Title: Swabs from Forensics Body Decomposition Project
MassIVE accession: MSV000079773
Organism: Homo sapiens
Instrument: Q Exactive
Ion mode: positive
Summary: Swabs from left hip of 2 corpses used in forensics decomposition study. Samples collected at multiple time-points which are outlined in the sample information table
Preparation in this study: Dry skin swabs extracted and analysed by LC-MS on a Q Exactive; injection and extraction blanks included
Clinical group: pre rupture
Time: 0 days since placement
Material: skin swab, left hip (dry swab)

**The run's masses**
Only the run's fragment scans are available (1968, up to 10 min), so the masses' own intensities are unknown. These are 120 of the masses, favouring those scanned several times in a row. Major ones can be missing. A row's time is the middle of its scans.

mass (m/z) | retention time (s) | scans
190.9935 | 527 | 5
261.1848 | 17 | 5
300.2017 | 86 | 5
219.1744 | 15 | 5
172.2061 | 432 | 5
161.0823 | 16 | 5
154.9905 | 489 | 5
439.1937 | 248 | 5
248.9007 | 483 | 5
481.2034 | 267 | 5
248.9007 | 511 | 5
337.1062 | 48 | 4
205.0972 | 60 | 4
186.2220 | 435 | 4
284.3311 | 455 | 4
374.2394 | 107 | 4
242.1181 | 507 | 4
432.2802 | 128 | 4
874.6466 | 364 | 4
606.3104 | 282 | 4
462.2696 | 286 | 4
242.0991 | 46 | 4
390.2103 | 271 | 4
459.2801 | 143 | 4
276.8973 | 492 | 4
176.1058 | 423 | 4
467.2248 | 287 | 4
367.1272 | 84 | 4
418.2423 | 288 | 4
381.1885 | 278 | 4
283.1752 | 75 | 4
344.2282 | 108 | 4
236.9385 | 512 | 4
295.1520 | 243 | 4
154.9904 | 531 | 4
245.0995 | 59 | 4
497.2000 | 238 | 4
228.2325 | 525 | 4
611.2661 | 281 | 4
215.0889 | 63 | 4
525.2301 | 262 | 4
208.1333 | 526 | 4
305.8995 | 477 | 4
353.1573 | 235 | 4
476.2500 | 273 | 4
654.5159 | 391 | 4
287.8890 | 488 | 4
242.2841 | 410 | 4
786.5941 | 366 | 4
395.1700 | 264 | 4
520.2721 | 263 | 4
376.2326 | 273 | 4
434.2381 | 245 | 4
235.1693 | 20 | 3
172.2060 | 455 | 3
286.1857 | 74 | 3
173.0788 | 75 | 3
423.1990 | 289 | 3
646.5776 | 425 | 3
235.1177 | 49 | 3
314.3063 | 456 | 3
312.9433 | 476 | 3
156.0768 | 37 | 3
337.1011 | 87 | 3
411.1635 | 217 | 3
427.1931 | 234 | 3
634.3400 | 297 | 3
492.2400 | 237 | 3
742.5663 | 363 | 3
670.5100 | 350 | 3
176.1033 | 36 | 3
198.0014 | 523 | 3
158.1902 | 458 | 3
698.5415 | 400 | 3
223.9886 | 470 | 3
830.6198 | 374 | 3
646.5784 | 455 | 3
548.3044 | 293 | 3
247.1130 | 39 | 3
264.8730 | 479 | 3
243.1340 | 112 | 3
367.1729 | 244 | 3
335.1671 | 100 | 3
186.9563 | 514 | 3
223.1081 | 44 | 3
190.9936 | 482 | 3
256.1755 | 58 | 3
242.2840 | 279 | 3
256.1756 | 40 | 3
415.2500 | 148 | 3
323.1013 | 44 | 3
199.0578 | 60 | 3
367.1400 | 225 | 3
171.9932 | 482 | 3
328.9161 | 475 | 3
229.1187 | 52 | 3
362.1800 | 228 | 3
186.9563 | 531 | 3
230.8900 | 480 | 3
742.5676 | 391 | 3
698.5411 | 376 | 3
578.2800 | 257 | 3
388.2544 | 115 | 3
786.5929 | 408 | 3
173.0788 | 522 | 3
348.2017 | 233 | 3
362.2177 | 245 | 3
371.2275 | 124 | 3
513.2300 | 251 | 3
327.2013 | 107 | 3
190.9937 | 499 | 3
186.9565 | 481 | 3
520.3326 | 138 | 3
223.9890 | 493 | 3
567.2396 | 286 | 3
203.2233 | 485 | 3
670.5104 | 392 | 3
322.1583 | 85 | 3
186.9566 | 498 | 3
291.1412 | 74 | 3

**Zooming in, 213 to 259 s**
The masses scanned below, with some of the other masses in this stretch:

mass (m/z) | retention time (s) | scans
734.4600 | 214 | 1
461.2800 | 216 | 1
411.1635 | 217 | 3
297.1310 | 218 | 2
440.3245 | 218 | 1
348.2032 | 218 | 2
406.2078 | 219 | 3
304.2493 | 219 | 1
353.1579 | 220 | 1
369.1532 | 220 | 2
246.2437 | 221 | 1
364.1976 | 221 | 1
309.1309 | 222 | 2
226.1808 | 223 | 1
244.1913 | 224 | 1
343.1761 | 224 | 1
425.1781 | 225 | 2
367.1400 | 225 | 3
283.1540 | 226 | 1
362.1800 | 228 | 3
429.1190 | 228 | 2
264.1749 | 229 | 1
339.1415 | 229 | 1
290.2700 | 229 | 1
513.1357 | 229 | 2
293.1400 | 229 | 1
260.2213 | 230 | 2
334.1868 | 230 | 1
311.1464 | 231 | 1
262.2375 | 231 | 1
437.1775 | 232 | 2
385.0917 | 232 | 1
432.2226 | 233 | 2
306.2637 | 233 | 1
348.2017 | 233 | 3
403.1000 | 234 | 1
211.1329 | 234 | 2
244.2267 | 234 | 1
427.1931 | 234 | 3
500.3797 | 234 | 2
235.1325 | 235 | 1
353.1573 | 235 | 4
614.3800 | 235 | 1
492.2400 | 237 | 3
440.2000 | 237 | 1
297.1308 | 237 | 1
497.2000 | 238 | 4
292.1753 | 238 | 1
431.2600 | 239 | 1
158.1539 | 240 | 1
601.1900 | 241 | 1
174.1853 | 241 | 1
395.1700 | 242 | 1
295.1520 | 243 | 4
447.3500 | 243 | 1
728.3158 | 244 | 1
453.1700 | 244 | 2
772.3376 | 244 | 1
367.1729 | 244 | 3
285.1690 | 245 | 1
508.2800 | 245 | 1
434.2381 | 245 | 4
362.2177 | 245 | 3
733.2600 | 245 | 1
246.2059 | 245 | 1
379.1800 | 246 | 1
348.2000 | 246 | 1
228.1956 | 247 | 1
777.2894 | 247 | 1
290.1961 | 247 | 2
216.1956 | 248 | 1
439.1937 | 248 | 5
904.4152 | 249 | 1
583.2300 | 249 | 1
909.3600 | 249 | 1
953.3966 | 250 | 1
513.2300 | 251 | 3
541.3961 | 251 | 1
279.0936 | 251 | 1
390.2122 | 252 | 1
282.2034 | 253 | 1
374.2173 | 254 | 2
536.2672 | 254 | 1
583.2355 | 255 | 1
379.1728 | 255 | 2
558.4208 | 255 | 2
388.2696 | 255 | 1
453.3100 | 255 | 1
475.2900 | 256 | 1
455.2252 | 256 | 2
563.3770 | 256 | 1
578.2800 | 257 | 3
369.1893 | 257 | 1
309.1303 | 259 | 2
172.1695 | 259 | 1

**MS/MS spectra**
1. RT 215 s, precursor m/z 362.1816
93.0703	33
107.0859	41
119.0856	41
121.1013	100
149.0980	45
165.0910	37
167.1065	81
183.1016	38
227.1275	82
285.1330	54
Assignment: Best ion formula, uncertain: C16H28NO8+.
Peaks:
285.1330 = C14H21O6+ (C2H7NO2 lost)
227.1275 = C12H19O4+
183.1016 = C10H15O3+
167.1065 = C10H15O2+
165.0910 = C10H13O2+
121.1013 = C9H13+
119.0856 = C9H11+
107.0859 = C8H11+
93.0703 = C7H9+

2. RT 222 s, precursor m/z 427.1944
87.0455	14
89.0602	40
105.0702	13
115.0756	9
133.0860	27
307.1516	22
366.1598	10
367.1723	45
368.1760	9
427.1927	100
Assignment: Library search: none. No formula scored well. Precursor loses C2H4O2 to 367.1723. Small ions: 105.0702 C8H9+, 89.0602 C4H9O2+.

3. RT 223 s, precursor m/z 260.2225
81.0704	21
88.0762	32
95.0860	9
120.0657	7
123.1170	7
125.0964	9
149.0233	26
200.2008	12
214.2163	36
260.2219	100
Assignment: [M+H]+ of C14H29NO3; probably CCCCCCCCCCNC(C(=O)O)C(C)O or a near isomer.
Candidates for C14H29NO3 [M+H]+, with the chance of each:
CCCCCCCCCCNC(C(=O)O)C(C)O 49%
something else 51%
Peaks:
260.2219 = precursor
214.2163 = C13H28NO+ (CH2O2 lost)
200.2008 = C12H26NO+ (C2H4O2 lost)
125.0964 = C8H13O+
123.1170 = C9H15+
120.0657 = C4H10NO3+
95.0860 = C7H11+
88.0762 = C4H10NO+
81.0704 = C6H9+

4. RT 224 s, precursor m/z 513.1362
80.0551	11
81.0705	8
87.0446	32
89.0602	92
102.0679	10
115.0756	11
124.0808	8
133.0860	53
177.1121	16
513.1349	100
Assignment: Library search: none. No formula scored well. Small ions: 89.0602 C4H9O2+, 87.0446 C4H7O2+, 81.0705 C6H9+.

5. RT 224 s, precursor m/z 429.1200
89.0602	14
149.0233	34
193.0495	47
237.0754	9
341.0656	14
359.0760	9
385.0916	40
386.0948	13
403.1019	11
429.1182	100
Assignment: Best ion formula, uncertain: C22H21O9+.
Peaks:
429.1182 = precursor
403.1019 = C20H19O9+ (C2H2 lost)
385.0916 = C20H17O8+ (C2H4O lost)
359.0760 = C18H15O8+ (C4H6O lost)
341.0656 = C18H13O7+ (C4H8O2 lost)
237.0754 = C12H13O5+
193.0495 = C10H9O4+
149.0233 = C8H5O3+
89.0602 = C4H9O2+

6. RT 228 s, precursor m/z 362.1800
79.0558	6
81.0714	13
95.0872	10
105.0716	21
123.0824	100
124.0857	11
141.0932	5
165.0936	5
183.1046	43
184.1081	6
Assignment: Composition C16H28NO8+; not identified further. This ion alone may not settle the call. Much of the strong signal is not assigned to this ion.

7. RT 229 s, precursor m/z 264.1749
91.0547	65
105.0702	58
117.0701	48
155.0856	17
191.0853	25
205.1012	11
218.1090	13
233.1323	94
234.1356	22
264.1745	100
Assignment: Composition C19H22N+; not identified further. Likely class: Dibenzocycloheptenes.
Peaks:
264.1745 = precursor
233.1323 = C18H17+ (CH5N lost)
218.1090 = C17H14+•
205.1012 = C16H13+ (C3H9N lost)
191.0853 = C15H11+ (C4H11N lost)
155.0856 = C12H11+
117.0701 = C9H9+
105.0702 = C8H9+
91.0547 = C7H7+

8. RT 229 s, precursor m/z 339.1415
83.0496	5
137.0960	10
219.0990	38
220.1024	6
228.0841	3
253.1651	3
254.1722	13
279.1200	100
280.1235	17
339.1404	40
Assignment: Likely formula C15H24O7 ([M+Na]+, ion C15H24NaO7+).
Candidates for C15H24O7 [M+Na]+, with the chance of each:
CC(=O)OCC(OC(C)=O)C1(C)CCC(C(C)OC(C)=O)O1 9%
CC(=O)OC(C)C1OC(OC(C)=O)C(OC(C)=O)C(C)C1C 8%
CC(=O)OCC1CC(C)C(OC(C)=O)C(OC(C)=O)C(C)O1 7%
CCC1OC(COC(C)=O)C(OC(C)=O)C(C)C1OC(C)=O 4%
something else 72%
Peaks:
339.1404 = precursor
279.1200 = C13H20NaO5+ (C2H4O2 lost)
219.0990 = C11H16NaO3+
137.0960 = C9H13O+
83.0496 = C5H7O+

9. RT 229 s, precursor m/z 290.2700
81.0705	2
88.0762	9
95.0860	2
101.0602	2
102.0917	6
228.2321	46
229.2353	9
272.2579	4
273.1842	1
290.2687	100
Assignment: Likely formula C16H35NO3 ([M+H]+, ion C16H36NO3+).
Candidates for C16H35NO3 [M+H]+, with the chance of each:
N,N-bis(2-hydroxyethyl)dodecan-1-amine oxide, CCCCCCCCCCCC[N+]([O-])(CCO)CCO 23%
2-[decyl-[2-(2-hydroxyethoxy)ethyl]amino]ethanol, CCCCCCCCCCN(CCO)CCOCCO 21%
1-[bis(2-hydroxyethyl)amino]dodecan-2-ol, CCCCCCCCCCC(O)CN(CCO)CCO 5%
something else 51%
Peaks:
290.2687 = precursor
272.2579 = C16H34NO2+ (H2O lost)
228.2321 = C14H30NO+ (C2H6O2 lost)
102.0917 = C5H12NO+
95.0860 = C7H11+
88.0762 = C4H10NO+

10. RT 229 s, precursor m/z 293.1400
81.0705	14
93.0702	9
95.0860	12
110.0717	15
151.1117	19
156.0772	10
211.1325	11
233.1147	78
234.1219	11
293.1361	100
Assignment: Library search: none. No formula scored well. Small ions: 95.0860 C7H11+, 93.0702 C7H9+, 81.0705 C6H9+.

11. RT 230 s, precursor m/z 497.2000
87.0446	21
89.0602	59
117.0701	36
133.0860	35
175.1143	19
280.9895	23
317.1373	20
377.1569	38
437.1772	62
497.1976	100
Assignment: Best ion formula, uncertain: C22H34NaO11+.
Peaks:
497.1976 = precursor
437.1772 = C20H30NaO9+ (C2H4O2 lost)
377.1569 = C18H26NaO7+
317.1373 = C16H22NaO5+
280.9895 = C9H6NaO9+
117.0701 = C9H9+
89.0602 = C4H9O2+
87.0446 = C4H7O2+

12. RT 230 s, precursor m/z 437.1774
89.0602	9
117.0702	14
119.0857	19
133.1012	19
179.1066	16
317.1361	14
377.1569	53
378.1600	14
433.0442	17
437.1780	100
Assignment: Likely formula C20H30O9 ([M+Na]+, ion C20H30NaO9+).
Peaks:
437.1780 = precursor
377.1569 = C18H26NaO7+ (C2H4O2 lost)
317.1361 = C16H22NaO5+
179.1066 = C11H15O2+
119.0857 = C9H11+
117.0702 = C9H9+
89.0602 = C4H9O2+

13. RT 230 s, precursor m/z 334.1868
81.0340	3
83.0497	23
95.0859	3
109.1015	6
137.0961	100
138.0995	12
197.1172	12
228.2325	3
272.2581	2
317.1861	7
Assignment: Elutes with scan 8, and together they fit one molecule, C15H24O7, as [M+Na]+ there and [M+NH4]+ here. That would make the ion C15H28NO7+.
Candidates for C15H24O7 [M+NH4]+, with the chance of each:
(3,4-diacetyloxy-6-propan-2-yloxan-2-yl)methyl acetate, CC(=O)OCC1OC(C(C)C)CC(OC(C)=O)C1OC(C)=O 12%
CC(=O)OC1OC(C(C)C)C(C)C(OC(C)=O)C1OC(C)=O 10%
CC(=O)OC1C(C)OC(C(C)C)C(OC(C)=O)C1OC(C)=O 7%
[(3R,4S,5S,6S)-4,5-diacetyloxy-6-butyloxan-3-yl] acetate, CCCCC1OCC(OC(C)=O)C(OC(C)=O)C1OC(C)=O 5%
something else 66%
Peaks:
197.1172 = C11H17O3+
137.0961 = C9H13O+
109.1015 = C8H13+
83.0497 = C5H7O+

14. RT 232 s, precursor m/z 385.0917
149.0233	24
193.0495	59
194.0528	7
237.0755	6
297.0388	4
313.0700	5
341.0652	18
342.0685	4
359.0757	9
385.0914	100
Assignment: Composition C20H17O8+; not identified further.
Peaks:
385.0914 = precursor
359.0757 = C18H15O8+ (C2H2 lost)
341.0652 = C18H13O7+ (C2H4O lost)
313.0700 = C17H13O6+ (C3H4O2 lost)
297.0388 = C16H9O6+ (C4H8O2 lost)
237.0755 = C12H13O5+
193.0495 = C10H9O4+
149.0233 = C8H5O3+

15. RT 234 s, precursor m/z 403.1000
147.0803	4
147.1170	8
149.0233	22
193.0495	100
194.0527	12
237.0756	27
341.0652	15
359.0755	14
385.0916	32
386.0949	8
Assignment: [M+H]+ of C20H18O9; best candidate, uncertain: O=C(O)c1ccc(C(=O)OCCOC(=O)c2ccc(C(=O)OCCO)cc2)cc1.
Candidates for C20H18O9 [M+H]+, with the chance of each:
O=C(O)c1ccc(C(=O)OCCOC(=O)c2ccc(C(=O)OCCO)cc2)cc1 55%
O=C(O)c1ccc(C(=O)OCCOCCOC(=O)c2ccc(C(=O)O)cc2)cc1 3%
something else 42%
Peaks:
385.0916 = C20H17O8+ (H2O lost)
359.0755 = C18H15O8+ (C2H4O lost)
341.0652 = C18H13O7+ (C2H6O2 lost)
237.0756 = C12H13O5+
193.0495 = C10H9O4+
149.0233 = C8H5O3+
147.0803 = C10H11O+

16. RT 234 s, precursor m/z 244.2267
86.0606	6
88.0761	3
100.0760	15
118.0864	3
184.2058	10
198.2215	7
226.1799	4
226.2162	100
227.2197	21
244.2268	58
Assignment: Likely formula C14H29NO2 ([M+H]+, ion C14H30NO2+).
Peaks:
244.2268 = precursor
226.2162 = C14H28NO+ (H2O lost)
198.2215 = C13H28N+ (CH2O2 lost)
184.2058 = C12H26N+ (C2H4O2 lost)
100.0760 = C5H10NO+
86.0606 = C4H8NO+

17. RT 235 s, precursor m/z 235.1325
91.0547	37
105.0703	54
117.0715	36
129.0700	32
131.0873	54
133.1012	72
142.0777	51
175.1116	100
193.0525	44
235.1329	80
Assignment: Composition C14H19O3+; not identified further. May be an in-source fragment.
Peaks:
235.1329 = precursor
175.1116 = C12H15O+ (C2H4O2 lost)
142.0777 = C11H10+•
129.0700 = C10H9+
105.0703 = C8H9+
91.0547 = C7H7+

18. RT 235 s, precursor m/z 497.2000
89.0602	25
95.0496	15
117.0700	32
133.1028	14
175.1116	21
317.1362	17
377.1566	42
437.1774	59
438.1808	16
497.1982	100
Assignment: Best ion formula, uncertain: C22H34NaO11+.
Peaks:
497.1982 = precursor
437.1774 = C20H30NaO9+ (C2H4O2 lost)
377.1566 = C18H26NaO7+
317.1362 = C16H22NaO5+
175.1116 = C12H15O+
117.0700 = C9H9+
95.0496 = C6H7O+
89.0602 = C4H9O2+

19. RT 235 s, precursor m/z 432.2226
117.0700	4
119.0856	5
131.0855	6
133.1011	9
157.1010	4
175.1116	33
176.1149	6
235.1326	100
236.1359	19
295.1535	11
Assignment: Comes out with scan 12, and together they fit one molecule, C20H30O9, as [M+Na]+ there and [M+NH4]+ here. That would make the ion C20H34NO9+.
Peaks:
295.1535 = C16H23O5+
235.1326 = C14H19O3+
175.1116 = C12H15O+
157.1010 = C12H13+
131.0855 = C10H11+
119.0856 = C9H11+
117.0700 = C9H9+

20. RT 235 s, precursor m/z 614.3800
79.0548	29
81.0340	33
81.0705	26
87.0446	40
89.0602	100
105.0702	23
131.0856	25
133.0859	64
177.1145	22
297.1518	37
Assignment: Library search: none. Candidate ion formulas, none certain: C32H57NO8P+ 0.12. Small ions: 131.0856 C10H11+, 105.0702 C8H9+, 89.0602 C4H9O2+, 87.0446 C4H7O2+, 81.0705 C6H9+, 81.0340 C5H5O+, 79.0548 C6H7+.

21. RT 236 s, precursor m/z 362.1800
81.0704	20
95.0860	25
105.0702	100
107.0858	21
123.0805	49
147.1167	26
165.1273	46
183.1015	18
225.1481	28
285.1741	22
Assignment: Likely formula C16H24O8 ([M+NH4]+, ion C16H28NO8+). This ion alone may not settle the call.
Peaks:
225.1481 = C13H21O3+
183.1015 = C10H15O3+
165.1273 = C11H17O+
147.1167 = C11H15+
123.0805 = C8H11O+
107.0858 = C8H11+
105.0702 = C8H9+
95.0860 = C7H11+
81.0704 = C6H9+

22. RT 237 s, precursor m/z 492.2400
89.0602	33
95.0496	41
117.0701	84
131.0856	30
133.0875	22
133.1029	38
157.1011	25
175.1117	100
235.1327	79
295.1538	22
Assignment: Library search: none. No formula scored well. Small ions: 157.1011 C12H13+, 131.0856 C10H11+, 117.0701 C9H9+, 89.0602 C4H9O2+.

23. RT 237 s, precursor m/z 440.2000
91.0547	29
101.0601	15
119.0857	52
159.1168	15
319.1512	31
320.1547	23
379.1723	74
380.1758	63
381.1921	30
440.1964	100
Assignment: Best ion formula, uncertain: C20H32NaO9+. The selected precursor is its M+1 isotope peak.

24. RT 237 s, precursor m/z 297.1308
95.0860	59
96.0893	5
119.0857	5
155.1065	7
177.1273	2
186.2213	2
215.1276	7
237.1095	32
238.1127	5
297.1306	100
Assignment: Likely formula C13H22O6 ([M+Na]+, ion C13H22NaO6+).
Candidates for C13H22O6 [M+Na]+, with the chance of each:
(3,5-diacetyloxy-2,4-dimethylpentyl) acetate, CC(=O)OCC(C)C(OC(C)=O)C(C)COC(C)=O 5%
2,2-bis(acetyloxymethyl)pentyl acetate, CCCC(COC(C)=O)(COC(C)=O)COC(C)=O 5%
4,7-diacetyloxyheptyl acetate, CC(=O)OCCCC(CCCOC(C)=O)OC(C)=O 4%
something else 86%
Peaks:
297.1306 = precursor
237.1095 = C11H18NaO4+ (C2H4O2 lost)
215.1276 = C11H19O4+ (C2H3NaO2 lost)
155.1065 = C9H15O2+
119.0857 = C9H11+
95.0860 = C7H11+

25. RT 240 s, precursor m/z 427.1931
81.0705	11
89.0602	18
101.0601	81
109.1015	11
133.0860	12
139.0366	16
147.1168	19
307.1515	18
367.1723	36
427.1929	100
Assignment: Likely formula C19H32O9 ([M+Na]+, ion C19H32NaO9+). This ion alone may not settle the call.
Peaks:
427.1929 = precursor
367.1723 = C17H28NaO7+ (C2H4O2 lost)
307.1515 = C15H24NaO5+
147.1168 = C11H15+
139.0366 = C5H8NaO3+
109.1015 = C8H13+
101.0601 = C5H9O2+
89.0602 = C4H9O2+
81.0705 = C6H9+

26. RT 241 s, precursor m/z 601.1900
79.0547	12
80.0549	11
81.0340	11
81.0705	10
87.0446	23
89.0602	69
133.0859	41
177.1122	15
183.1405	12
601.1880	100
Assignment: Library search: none. No formula scored well. Small ions: 89.0602 C4H9O2+, 87.0446 C4H7O2+, 81.0705 C6H9+, 81.0340 C5H5O+, 79.0547 C6H7+.

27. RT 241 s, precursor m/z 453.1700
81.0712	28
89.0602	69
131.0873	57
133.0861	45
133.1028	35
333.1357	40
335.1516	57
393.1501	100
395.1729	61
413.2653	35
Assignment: Likely formula C20H30O10 ([M+Na]+, ion C20H30NaO10+).
Candidates for C20H30O10 [M+Na]+, with the chance of each:
CC(=O)OC(C)CC(CC(CC1CC(OC(C)=O)CC(=O)O1)OC(C)=O)OC(C)=O 22%
something else 78%
Peaks:
395.1729 = C20H27O8+
393.1501 = C18H26NaO8+ (C2H4O2 lost)
335.1516 = C18H23O6+
333.1357 = C18H21O6+
89.0602 = C4H9O2+

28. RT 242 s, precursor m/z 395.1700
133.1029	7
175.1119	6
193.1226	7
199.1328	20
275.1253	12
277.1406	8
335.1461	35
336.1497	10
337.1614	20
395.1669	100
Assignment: Likely formula C18H28O8 ([M+Na]+, ion C18H28NaO8+).
Peaks:
395.1669 = precursor
337.1614 = C16H26NaO6+ (C2H2O2 lost)
335.1461 = C16H24NaO6+ (C2H4O2 lost)
277.1406 = C14H22NaO4+
275.1253 = C14H20NaO4+
199.1328 = C11H19O3+
193.1226 = C12H17O2+
175.1119 = C12H15O+

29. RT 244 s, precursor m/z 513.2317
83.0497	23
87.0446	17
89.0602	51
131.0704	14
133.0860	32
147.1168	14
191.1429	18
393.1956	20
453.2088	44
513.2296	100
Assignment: Likely formula C23H38O11 ([M+Na]+, ion C23H38NaO11+).
Peaks:
513.2296 = precursor
453.2088 = C21H34NaO9+ (C2H4O2 lost)
191.1429 = C13H19O+
147.1168 = C11H15+
131.0704 = C6H11O3+
89.0602 = C4H9O2+
87.0446 = C4H7O2+
83.0497 = C5H7O+

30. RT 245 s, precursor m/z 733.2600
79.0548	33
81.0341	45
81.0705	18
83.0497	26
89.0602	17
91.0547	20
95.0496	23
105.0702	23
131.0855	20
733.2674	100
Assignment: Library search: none. No formula scored well. Small ions: 131.0855 C10H11+, 105.0702 C8H9+, 91.0547 C7H7+, 89.0602 C4H9O2+, 83.0497 C5H7O+, 81.0705 C6H9+, 81.0341 C5H5O+, 79.0548 C6H7+.

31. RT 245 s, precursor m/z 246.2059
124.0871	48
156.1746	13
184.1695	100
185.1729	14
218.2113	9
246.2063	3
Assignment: Best ion formula, uncertain: C13H28NO3+.
Peaks:
246.2063 = precursor
218.2113 = C12H28NO2+ (CO lost)
184.1695 = C11H22NO+ (C2H6O2 lost)
156.1746 = C10H22N+ (C3H6O3 lost)

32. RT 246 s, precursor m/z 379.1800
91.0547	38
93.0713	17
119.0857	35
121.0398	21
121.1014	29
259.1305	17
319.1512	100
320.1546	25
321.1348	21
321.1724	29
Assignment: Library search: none. No formula scored well. Small ions: 121.1014 C9H13+, 119.0857 C9H11+, 91.0547 C7H7+.

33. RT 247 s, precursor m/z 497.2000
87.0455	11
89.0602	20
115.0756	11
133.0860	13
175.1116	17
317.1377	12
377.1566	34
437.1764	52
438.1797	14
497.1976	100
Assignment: Best ion formula, uncertain: C22H34NaO11+.
Peaks:
497.1976 = precursor
437.1764 = C20H30NaO9+ (C2H4O2 lost)
377.1566 = C18H26NaO7+
317.1377 = C16H22NaO5+
175.1116 = C12H15O+
115.0756 = C6H11O2+
89.0602 = C4H9O2+

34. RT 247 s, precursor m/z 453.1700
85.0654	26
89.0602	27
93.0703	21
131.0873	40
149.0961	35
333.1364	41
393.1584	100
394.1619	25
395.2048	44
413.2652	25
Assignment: Likely formula C20H30O10 ([M+Na]+, ion C20H30NaO10+).

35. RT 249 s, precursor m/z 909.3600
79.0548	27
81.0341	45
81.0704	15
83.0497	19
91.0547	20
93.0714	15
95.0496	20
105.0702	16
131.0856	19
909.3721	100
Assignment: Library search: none. No formula scored well. Small ions: 131.0856 C10H11+, 105.0702 C8H9+, 91.0547 C7H7+, 83.0497 C5H7O+, 81.0704 C6H9+, 81.0341 C5H5O+, 79.0548 C6H7+.

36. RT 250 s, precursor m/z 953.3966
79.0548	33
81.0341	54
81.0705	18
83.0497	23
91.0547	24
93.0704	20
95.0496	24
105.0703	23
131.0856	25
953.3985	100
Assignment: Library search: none. No formula scored well. Small ions: 131.0856 C10H11+, 105.0703 C8H9+, 93.0704 C7H9+, 91.0547 C7H7+, 83.0497 C5H7O+, 81.0705 C6H9+, 81.0341 C5H5O+, 79.0548 C6H7+.

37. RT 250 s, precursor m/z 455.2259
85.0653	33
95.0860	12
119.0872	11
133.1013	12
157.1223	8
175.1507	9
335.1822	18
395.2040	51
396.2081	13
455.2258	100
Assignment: Likely formula C21H36O9 ([M+Na]+, ion C21H36NaO9+).
Peaks:
455.2258 = precursor
395.2040 = C19H32NaO7+ (C2H4O2 lost)
335.1822 = C17H28NaO5+
157.1223 = C9H17O2+
95.0860 = C7H11+
85.0653 = C5H9O+

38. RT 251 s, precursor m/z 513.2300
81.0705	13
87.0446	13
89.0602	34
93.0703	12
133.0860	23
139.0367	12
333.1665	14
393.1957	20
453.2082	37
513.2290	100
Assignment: Likely formula C23H38O11 ([M+Na]+, ion C23H38NaO11+).
Peaks:
513.2290 = precursor
453.2082 = C21H34NaO9+ (C2H4O2 lost)
333.1665 = C17H26NaO5+
139.0367 = C5H8NaO3+
93.0703 = C7H9+
89.0602 = C4H9O2+
87.0446 = C4H7O2+
81.0705 = C6H9+

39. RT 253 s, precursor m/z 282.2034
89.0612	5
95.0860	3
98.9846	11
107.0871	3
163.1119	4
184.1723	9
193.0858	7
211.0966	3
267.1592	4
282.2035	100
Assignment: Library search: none. No formula scored well.

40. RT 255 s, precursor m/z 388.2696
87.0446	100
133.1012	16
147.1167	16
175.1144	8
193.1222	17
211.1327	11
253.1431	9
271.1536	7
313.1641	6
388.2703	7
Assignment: Best ion formula, uncertain: C20H38NO6+.
Peaks:
388.2703 = precursor
271.1536 = C14H23O5+
211.1327 = C12H19O3+
193.1222 = C12H17O2+
147.1167 = C11H15+
87.0446 = C4H7O2+

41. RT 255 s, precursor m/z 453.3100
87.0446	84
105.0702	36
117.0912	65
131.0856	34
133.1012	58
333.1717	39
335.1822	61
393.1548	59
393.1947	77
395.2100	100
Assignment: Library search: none. No formula scored well. Small ions: 131.0856 C10H11+, 105.0702 C8H9+, 87.0446 C4H7O2+.

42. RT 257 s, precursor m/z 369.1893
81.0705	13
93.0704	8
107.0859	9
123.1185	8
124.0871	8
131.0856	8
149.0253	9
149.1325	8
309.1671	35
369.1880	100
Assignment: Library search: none. No formula scored well. Precursor loses C2H4O2 to 309.1671. Small ions: 149.1325 C11H17+, 131.0856 C10H11+, 107.0859 C8H11+, 93.0704 C7H9+, 81.0705 C6H9+.

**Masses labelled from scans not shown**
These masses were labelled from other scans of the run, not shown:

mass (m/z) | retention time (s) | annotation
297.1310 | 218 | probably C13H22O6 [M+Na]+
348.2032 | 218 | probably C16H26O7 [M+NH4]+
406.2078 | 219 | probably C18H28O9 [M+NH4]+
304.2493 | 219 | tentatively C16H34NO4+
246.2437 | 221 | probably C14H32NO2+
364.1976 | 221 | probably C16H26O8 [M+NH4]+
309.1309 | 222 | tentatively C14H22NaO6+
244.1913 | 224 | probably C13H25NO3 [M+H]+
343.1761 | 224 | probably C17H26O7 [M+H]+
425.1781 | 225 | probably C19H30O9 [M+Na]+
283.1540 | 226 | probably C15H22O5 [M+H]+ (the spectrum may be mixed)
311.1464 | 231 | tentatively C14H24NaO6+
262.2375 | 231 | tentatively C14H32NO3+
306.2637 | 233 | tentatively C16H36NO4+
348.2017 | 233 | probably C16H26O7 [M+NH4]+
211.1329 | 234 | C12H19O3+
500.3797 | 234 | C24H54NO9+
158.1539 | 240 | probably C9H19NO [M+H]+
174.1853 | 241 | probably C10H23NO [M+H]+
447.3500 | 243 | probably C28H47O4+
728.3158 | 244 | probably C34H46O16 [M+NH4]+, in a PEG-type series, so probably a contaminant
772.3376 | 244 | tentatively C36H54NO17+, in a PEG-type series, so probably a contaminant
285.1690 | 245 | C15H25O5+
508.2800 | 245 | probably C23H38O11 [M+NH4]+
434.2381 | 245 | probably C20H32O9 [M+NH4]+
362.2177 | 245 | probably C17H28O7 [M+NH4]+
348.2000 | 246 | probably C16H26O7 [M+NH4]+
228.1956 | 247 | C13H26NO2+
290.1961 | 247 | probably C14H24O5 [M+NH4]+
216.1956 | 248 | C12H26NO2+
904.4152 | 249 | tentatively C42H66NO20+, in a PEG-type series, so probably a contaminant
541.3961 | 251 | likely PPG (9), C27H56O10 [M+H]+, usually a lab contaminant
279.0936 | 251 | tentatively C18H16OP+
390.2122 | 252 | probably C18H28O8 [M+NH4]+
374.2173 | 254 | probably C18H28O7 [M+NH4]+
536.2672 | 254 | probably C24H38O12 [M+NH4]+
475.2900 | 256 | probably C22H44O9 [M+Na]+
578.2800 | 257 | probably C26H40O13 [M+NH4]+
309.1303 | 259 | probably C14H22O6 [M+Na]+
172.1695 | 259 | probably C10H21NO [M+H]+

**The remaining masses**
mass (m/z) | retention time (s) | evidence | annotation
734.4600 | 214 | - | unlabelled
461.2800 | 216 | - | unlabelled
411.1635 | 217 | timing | probably [M+Na]+ of the molecule that gives 406.2078 (C18H28O9)
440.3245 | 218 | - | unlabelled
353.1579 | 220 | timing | probably [M+Na]+ of the molecule that gives 348.2032 (C16H26O7)
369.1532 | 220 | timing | probably [M+Na]+ of the molecule that gives 364.1976 (C16H26O8)
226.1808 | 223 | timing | probably [M+H-H2O]+ of the molecule that gives 244.1913 (C13H25NO3)
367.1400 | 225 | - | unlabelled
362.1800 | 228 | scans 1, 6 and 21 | probably C16H24O8 [M+NH4]+
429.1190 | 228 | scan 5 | tentatively C22H21O9+
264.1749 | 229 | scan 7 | C19H22N+
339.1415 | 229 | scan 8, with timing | probably [M+Na]+ of the molecule that gives 334.1868 (C15H24O7)
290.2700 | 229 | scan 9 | probably C16H35NO3 [M+H]+
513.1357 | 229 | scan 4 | unlabelled
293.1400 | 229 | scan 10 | unlabelled
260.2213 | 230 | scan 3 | likely CCCCCCCCCCNC(C(=O)O)C(C)O or an isomer, C14H29NO3 [M+H]+
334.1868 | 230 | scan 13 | probably C15H24O7 [M+NH4]+
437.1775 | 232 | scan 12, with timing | probably [M+Na]+ of the molecule that gives 432.2226 (C20H30O9)
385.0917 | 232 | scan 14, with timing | probably [M+H-H2O]+ of the molecule that gives 403.1000 (C20H18O9), usually a lab contaminant
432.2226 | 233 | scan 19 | probably C20H30O9 [M+NH4]+
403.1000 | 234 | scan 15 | tentatively O=C(O)c1ccc(C(=O)OCCOC(=O)c2ccc(C(=O)OCCO)cc2)cc1, C20H18O9 [M+H]+, usually a lab contaminant
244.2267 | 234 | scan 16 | probably C14H29NO2 [M+H]+
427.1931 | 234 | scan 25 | probably C19H32O9 [M+Na]+
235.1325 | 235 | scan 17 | C14H19O3+
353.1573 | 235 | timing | probably [M+Na]+ of the molecule that gives 348.2017 (C16H26O7)
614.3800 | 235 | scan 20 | unlabelled
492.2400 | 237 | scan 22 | unlabelled
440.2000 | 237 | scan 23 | perhaps an isotope peak of C20H32NaO9+
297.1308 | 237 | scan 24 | probably C13H22O6 [M+Na]+
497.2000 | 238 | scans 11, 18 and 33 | tentatively C22H34NaO11+
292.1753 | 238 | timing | probably [M+NH4]+ of the molecule that gives 297.1308 (C13H22O6)
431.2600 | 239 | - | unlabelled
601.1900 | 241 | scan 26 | unlabelled
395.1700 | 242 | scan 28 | probably C18H28O8 [M+Na]+
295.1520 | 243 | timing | probably [M+Na]+ of the molecule that gives 290.1961 (C14H24O5)
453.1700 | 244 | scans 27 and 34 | probably C20H30O10 [M+Na]+
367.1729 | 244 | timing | probably [M+Na]+ of the molecule that gives 362.2177 (C17H28O7)
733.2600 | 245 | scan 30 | unlabelled
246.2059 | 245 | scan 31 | tentatively C13H28NO3+
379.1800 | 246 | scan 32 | unlabelled
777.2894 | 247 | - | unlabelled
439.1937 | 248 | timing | probably [M+Na]+ of the molecule that gives 434.2381 (C20H32O9)
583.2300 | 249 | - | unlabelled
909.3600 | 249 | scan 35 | unlabelled
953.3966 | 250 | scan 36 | unlabelled
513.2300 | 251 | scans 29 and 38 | probably C23H38O11 [M+Na]+
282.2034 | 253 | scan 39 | unlabelled
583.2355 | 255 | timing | probably [M+Na]+ of the molecule that gives 578.2800 (C26H40O13)
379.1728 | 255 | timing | probably [M+Na]+ of the molecule that gives 374.2173 (C18H28O7)
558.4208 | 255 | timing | probably [M+NH4]+ of the molecule that gives 541.3961 (likely PPG (9)), usually a lab contaminant
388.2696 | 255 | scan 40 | tentatively C20H38NO6+
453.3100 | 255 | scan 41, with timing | probably [M+H]+ of the molecule that gives 475.2900 (C22H44O9)
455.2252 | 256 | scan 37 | probably C21H36O9 [M+Na]+
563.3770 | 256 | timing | probably [M+Na]+ of the molecule that gives 541.3961 (likely PPG (9)), usually a lab contaminant
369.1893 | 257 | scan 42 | unlabelled

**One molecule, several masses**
- At 218 s, 2 masses probably come from one molecule, C16H26O7: 348.2032 [M+NH4]+ and 353.1579 [M+Na]+.
- At 219 s, 2 masses probably come from one molecule, C18H28O9: 406.2078 [M+NH4]+ and 411.1635 [M+Na]+.
- At 221 s, 2 masses probably come from one molecule, C16H26O8: 364.1976 [M+NH4]+ and 369.1532 [M+Na]+.
- At 224 s, 2 masses probably come from one molecule, C13H25NO3: 244.1913 [M+H]+ and 226.1808 [M+H-H2O]+.
- At 230 s, 2 masses probably come from one molecule, C15H24O7: 334.1868 [M+NH4]+ and 339.1415 [M+Na]+.
- At 233 s, 2 masses probably come from one molecule, C20H30O9: 432.2226 [M+NH4]+ and 437.1775 [M+Na]+.
- At 233 s, 2 masses probably come from one molecule, C16H26O7: 348.2017 [M+NH4]+ and 353.1573 [M+Na]+.
- At 234 s, 2 masses probably come from one molecule, tentatively O=C(O)c1ccc(C(=O)OCCOC(=O)c2ccc(C(=O)OCCO)cc2)cc1 (C20H18O9), usually a lab contaminant: 403.1000 [M+H]+ and 385.0917 [M+H-H2O]+.
- At 237 s, 2 masses probably come from one molecule, C13H22O6: 297.1308 [M+Na]+ and 292.1753 [M+NH4]+.
- At 245 s, 2 masses probably come from one molecule, C20H32O9: 434.2381 [M+NH4]+ and 439.1937 [M+Na]+.
- At 245 s, 2 masses probably come from one molecule, C17H28O7: 362.2177 [M+NH4]+ and 367.1729 [M+Na]+.
- At 247 s, 2 masses probably come from one molecule, C14H24O5: 290.1961 [M+NH4]+ and 295.1520 [M+Na]+.
- At 251 s, 3 masses probably come from one molecule, likely PPG (9) (C27H56O10), usually a lab contaminant: 541.3961 [M+H]+, 563.3770 [M+Na]+ and 558.4208 [M+NH4]+.
- At 254 s, 2 masses probably come from one molecule, C18H28O7: 374.2173 [M+NH4]+ and 379.1728 [M+Na]+.
- At 256 s, 2 masses probably come from one molecule, C22H44O9: 475.2900 [M+Na]+ and 453.3100 [M+H]+.
- At 257 s, 2 masses probably come from one molecule, C26H40O13: 578.2800 [M+NH4]+ and 583.2355 [M+Na]+.